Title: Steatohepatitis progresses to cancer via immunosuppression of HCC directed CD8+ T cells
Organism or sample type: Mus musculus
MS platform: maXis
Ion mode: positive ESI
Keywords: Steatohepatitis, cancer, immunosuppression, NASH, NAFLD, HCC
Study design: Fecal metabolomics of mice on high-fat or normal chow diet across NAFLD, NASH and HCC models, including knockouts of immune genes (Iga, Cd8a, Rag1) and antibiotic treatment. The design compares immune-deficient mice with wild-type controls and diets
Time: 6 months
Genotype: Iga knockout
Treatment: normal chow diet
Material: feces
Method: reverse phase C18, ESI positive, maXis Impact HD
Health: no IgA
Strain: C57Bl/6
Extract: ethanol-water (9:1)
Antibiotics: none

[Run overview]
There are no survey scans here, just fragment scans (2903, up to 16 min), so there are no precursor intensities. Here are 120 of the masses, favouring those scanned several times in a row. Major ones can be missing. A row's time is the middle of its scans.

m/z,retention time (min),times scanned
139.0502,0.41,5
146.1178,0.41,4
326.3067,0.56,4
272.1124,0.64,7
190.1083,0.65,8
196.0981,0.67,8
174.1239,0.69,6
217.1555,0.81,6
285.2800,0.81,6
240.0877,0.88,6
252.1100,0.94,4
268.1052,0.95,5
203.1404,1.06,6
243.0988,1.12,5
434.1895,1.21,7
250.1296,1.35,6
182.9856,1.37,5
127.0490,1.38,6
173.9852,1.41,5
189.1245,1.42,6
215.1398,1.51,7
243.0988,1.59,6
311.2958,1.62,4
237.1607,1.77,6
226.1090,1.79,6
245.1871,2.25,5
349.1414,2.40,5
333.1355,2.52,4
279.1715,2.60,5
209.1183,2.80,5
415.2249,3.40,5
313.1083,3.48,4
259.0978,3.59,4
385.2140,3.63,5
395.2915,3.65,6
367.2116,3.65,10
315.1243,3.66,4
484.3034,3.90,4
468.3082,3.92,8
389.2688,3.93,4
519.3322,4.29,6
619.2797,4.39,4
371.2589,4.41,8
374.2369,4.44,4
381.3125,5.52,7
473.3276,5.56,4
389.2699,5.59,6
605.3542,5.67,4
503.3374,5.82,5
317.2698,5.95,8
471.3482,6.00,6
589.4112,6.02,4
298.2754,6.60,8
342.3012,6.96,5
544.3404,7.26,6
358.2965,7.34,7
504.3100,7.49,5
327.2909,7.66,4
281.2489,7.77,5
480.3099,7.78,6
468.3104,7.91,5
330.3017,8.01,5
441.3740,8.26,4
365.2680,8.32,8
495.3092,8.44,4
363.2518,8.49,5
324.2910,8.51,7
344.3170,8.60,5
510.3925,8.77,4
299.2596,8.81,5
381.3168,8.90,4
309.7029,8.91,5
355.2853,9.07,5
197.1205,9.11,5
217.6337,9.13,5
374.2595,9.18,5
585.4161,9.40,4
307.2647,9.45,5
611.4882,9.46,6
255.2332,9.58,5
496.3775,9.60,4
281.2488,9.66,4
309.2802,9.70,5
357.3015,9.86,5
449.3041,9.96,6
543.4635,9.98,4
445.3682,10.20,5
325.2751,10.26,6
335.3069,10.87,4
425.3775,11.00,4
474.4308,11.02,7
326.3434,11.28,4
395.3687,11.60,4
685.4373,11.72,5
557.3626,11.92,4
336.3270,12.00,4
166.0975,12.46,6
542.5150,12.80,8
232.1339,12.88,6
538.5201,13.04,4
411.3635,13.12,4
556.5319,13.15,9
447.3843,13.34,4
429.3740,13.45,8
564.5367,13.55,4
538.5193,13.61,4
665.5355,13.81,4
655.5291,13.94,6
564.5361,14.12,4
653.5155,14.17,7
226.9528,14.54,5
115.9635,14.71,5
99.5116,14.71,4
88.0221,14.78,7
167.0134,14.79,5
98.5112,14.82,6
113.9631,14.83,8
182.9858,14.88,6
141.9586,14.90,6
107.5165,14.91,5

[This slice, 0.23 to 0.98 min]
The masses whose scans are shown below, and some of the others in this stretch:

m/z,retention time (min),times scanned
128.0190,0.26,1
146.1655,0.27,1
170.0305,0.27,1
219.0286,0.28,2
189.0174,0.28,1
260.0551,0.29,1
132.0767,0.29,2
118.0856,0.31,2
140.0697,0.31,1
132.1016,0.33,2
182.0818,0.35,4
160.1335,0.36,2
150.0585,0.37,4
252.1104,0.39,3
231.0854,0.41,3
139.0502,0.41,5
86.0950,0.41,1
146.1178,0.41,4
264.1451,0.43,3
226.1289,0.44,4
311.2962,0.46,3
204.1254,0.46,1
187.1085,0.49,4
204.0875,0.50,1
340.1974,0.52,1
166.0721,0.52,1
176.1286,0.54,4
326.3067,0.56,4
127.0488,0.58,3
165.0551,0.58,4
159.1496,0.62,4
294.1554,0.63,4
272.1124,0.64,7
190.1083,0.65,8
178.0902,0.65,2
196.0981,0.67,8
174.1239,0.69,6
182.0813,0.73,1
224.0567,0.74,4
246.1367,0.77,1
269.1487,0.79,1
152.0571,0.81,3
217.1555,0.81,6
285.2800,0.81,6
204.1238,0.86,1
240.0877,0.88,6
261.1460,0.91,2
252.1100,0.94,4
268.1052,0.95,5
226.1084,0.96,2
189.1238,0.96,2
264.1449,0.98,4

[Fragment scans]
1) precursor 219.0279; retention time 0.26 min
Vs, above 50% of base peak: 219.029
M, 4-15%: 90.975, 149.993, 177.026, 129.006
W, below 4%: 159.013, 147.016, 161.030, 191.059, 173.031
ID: Reads as inorganic or metal-containing ion. This scan alone may not settle the call.

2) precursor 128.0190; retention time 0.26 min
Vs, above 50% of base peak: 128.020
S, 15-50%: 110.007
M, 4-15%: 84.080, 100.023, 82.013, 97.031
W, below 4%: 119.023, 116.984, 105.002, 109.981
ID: Mass differences fit H2O to 110.007, CO to 100.023, CH2O2 to 82.013. No formula scored well. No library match.

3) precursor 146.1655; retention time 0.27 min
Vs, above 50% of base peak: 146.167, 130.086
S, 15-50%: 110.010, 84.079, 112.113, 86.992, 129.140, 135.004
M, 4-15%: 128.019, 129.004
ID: No formula scored well. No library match.

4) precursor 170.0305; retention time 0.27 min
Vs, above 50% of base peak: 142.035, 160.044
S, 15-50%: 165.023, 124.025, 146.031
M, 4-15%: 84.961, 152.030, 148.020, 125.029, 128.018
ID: Mass differences fit CO to 142.035, CH2O2 to 124.025. No formula scored well. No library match.

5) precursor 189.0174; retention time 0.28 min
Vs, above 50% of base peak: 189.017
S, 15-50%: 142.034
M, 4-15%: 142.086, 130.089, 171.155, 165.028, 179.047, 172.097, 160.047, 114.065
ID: No formula scored well. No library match.

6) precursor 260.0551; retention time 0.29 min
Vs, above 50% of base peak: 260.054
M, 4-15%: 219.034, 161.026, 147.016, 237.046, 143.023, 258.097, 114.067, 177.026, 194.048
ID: Best ion formula, uncertain: C6H15NO8P+. This scan alone may not settle the call.

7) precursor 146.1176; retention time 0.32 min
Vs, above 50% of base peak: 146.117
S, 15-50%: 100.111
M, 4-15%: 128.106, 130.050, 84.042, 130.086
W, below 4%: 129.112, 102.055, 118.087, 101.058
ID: Ion formula C7H16NO2+; adduct and structure open. This scan alone may not settle the call.
Peak formulas, by exact mass: m/z 146.117 C7H16NO2+ (precursor); m/z 130.086 C6H12NO2+; m/z 118.087 C5H12NO2+; m/z 102.055 C4H8NO2+; m/z 100.111 C6H14N+

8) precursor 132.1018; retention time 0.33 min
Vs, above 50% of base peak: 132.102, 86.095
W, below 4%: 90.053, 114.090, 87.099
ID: Best ion formula, uncertain: C6H14NO2+. This scan alone may not settle the call.

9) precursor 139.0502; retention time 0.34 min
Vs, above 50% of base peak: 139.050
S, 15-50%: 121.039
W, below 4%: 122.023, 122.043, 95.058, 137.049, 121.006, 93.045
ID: Ion C6H7N2O2+, likely [M+H]+ of C6H6N2O2; structure open.
Peak formulas, by exact mass: m/z 139.050 C6H7N2O2+ (precursor); m/z 122.023 C6H4NO2+; m/z 121.039 C6H5N2O+
Candidates for C6H6N2O2 [M+H]+, with the chance of each: Urocanic acid, O=C(O)C=Cc1cnc[nH]1: 48%; 2-aminonicotinic acid, Nc1ncccc1C(=O)O: 5%; 4-aminonicotinic acid, Nc1ccncc1C(=O)O: 3%; something else: 44%

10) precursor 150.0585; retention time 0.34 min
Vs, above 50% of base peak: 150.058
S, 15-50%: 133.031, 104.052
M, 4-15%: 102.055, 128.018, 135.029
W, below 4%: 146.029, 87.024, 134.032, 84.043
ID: Ion formula C5H12NO2S+; adduct and structure open. This scan alone may not settle the call.

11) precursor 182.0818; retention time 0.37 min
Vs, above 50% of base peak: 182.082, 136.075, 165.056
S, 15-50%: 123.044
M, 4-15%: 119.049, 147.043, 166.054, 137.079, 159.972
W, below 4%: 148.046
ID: Putatively Tyrosine (C9H11NO3, [M+H]+): c1cc(O)ccc1CC(N)C(=O)O. Belongs to Organic acids and derivatives > Carboxylic acids and derivatives.
Peak formulas, by exact mass: m/z 182.082 C9H12NO3+ (precursor); m/z 147.043 C9H7O2+; m/z 136.075 C8H10NO+; m/z 123.044 C7H7O2+; m/z 119.049 C8H7O+

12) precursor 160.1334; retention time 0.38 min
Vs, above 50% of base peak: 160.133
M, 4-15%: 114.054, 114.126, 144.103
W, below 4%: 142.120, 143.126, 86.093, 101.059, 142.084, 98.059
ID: Best ion formula, uncertain: C8H18NO2+.

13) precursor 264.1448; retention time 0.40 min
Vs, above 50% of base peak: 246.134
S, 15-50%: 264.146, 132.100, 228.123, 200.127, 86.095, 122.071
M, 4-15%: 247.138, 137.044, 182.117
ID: Ion C11H22NO6+, likely [M+H]+ of C11H21NO6; structure open.
Peak formulas, by exact mass: m/z 264.146 C11H22NO6+ (precursor); m/z 246.134 C11H20NO5+; m/z 228.123 C11H18NO4+; m/z 182.117 C10H16NO2+; m/z 137.044 C4H9O5+

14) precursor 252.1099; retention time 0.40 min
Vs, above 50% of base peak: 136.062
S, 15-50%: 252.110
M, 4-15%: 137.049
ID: Ion C10H14N5O3+, likely [M+H]+ of C10H13N5O3; structure open. This scan alone may not settle the call.
Peak formulas, by exact mass: m/z 252.110 C10H14N5O3+ (precursor); m/z 136.062 C5H6N5+
Candidates for C10H13N5O3 [M+H]+, with the chance of each: cordycepin, Nc1ncnc2c1ncn2C1OC(CO)CC1O: 25%; Deoxyadenosine, Nc1ncnc2c1ncn2C1CC(O)C(CO)O1: 7%; 5'-deoxyadenosine, CC1OC(n2cnc3c(N)ncnc32)C(O)C1O: 7%; Oxetanocin A, Nc1ncnc2c1ncn2C1OC(CO)C1CO: 4%; something else: 57%

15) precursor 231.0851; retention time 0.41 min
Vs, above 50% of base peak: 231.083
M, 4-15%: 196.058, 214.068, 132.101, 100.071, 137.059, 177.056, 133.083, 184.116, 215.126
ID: Best ion formula, uncertain: C8H16NaO6+. This ion alone may not settle the call.

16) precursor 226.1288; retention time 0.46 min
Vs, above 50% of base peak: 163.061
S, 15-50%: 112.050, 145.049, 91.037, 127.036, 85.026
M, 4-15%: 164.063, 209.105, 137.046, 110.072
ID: Best ion formula, uncertain: C8H20NO6+. This scan alone may not settle the call.

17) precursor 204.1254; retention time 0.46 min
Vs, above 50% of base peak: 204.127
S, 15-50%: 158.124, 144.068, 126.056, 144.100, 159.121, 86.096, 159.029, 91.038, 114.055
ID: By mass alone: 86.096 C5H12N+. Possible markers: 86.096 (leucine or isoleucine immonium). No formula scored well. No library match.

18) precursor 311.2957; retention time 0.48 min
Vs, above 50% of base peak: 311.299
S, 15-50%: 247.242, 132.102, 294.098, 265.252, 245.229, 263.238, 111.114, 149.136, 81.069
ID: Mass differences fit C2H6O to 265.252. No formula scored well. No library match.

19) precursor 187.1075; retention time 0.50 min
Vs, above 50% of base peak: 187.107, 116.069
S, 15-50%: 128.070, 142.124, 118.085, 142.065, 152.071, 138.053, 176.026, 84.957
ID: Best ion formula, uncertain: C8H15N2O3+. This scan alone may not settle the call.

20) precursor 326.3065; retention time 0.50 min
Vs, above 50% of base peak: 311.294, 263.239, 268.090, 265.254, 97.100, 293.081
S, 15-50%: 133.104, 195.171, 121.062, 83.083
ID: Ion formula C20H40NO2+; adduct and structure open. Some main peaks are unassigned, so the spectrum may be mixed.

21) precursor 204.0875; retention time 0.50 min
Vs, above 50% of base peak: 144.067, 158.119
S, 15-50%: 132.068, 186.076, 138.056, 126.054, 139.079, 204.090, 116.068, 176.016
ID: Ion formula C8H14NO5+; adduct and structure open.

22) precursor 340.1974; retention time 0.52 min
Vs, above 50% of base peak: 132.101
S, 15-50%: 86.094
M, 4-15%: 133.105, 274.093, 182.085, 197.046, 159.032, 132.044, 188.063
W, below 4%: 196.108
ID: Ranked ion formulas (unconfirmed): C14H30NO8+ 0.14. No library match.

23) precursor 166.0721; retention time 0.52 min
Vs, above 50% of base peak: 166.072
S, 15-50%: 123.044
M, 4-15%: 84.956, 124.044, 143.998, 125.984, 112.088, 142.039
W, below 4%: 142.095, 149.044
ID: Best ion formula, uncertain: C5H12NO5+. This ion alone may not settle the call.

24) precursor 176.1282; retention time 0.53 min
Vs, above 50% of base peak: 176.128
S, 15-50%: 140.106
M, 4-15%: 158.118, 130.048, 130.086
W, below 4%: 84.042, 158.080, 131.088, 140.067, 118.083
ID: Ion formula C8H18NO3+; adduct and structure open. This scan alone may not settle the call.

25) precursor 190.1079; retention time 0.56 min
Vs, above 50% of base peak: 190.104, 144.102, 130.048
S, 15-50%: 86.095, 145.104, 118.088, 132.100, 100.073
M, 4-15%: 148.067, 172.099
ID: Mass differences fit CH2O2 to 144.102. By mass alone: 144.102 C7H14NO2+. No formula scored well. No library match.

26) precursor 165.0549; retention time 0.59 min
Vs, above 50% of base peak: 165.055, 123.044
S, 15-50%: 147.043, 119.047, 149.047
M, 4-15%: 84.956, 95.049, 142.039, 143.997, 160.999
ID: Ion formula C9H9O3+; adduct and structure open. This scan alone may not settle the call.
Peak formulas, by exact mass: m/z 165.055 C9H9O3+ (precursor); m/z 147.043 C9H7O2+; m/z 123.044 C7H7O2+; m/z 95.049 C6H7O+

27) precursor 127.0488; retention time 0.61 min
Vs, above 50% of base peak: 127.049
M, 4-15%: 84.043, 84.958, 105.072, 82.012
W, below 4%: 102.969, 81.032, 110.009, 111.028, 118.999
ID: Reads as inorganic or metal-containing ion. This scan alone may not settle the call.

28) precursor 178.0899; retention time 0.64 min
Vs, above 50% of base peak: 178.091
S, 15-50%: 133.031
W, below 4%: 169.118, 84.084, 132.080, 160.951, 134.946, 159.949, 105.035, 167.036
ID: Best ion formula, uncertain: C7H16NO2S+.

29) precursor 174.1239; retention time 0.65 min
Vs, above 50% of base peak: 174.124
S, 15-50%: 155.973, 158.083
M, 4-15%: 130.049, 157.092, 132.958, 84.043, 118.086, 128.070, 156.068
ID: Best ion formula, uncertain: C7H16N3O2+. This scan alone may not settle the call.

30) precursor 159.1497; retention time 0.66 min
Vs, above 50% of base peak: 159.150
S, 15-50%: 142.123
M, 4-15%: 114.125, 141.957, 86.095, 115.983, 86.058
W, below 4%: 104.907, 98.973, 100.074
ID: Ion C8H19N2O+, likely [M+H]+ of C8H18N2O; structure open.

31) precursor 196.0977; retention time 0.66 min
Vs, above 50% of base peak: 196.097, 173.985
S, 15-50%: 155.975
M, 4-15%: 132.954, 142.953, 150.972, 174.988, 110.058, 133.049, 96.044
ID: Best ion formula, uncertain: C10H14NO3+.

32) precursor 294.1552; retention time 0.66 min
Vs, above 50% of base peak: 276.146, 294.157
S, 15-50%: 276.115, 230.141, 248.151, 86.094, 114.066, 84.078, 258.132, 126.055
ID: Mass differences fit 2 H2O to 258.132. By mass alone: 114.066 C4H8N3O+. No formula scored well. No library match.

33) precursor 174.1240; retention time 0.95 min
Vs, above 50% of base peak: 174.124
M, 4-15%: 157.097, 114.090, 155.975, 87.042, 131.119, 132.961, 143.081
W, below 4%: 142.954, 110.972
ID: Best ion formula, uncertain: C7H16N3O2+.

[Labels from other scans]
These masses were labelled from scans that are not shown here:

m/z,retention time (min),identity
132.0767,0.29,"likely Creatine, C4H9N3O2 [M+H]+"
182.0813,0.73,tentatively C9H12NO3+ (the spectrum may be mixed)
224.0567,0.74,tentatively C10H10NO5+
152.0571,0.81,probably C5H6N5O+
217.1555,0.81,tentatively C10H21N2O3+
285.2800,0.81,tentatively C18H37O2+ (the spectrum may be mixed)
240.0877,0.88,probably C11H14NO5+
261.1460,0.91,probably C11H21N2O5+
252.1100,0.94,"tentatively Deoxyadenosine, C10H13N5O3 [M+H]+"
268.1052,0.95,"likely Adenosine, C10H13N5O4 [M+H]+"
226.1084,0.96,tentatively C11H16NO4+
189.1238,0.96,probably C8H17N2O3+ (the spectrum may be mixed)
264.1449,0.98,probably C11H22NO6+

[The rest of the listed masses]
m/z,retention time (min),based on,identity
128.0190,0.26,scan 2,unlabelled
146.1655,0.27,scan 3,unlabelled
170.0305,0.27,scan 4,unlabelled
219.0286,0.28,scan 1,probably an inorganic or metal-containing ion
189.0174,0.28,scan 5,unlabelled
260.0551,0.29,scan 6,tentatively C6H15NO8P+
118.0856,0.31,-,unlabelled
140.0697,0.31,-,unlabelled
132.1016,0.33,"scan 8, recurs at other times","tentatively C6H14NO2+ (perhaps background, or a peak's tail)"
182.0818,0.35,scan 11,"putatively Tyrosine, C9H11NO3 [M+H]+"
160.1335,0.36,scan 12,tentatively C8H18NO2+
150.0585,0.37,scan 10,probably C5H12NO2S+
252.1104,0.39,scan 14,probably C10H13N5O3 [M+H]+
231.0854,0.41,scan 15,tentatively C8H16NaO6+
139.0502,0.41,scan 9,probably C6H6N2O2 [M+H]+
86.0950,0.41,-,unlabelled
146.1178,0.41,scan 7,probably C7H16NO2+
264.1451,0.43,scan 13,probably C11H21NO6 [M+H]+
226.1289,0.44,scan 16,tentatively C8H20NO6+
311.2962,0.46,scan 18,unlabelled
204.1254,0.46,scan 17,unlabelled
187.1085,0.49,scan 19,tentatively C8H15N2O3+
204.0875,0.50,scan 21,probably C8H14NO5+
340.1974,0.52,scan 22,unlabelled
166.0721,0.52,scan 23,tentatively C5H12NO5+
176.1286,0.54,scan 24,probably C8H18NO3+
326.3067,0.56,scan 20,probably C20H40NO2+ (the spectrum may be mixed)
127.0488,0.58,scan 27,probably an inorganic or metal-containing ion
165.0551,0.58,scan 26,probably C9H9O3+
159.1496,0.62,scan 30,probably C8H18N2O [M+H]+
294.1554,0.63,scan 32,unlabelled
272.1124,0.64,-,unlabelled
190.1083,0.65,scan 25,unlabelled
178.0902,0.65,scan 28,tentatively C7H16NO2S+
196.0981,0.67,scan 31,tentatively C10H14NO3+
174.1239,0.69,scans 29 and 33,tentatively C7H16N3O2+
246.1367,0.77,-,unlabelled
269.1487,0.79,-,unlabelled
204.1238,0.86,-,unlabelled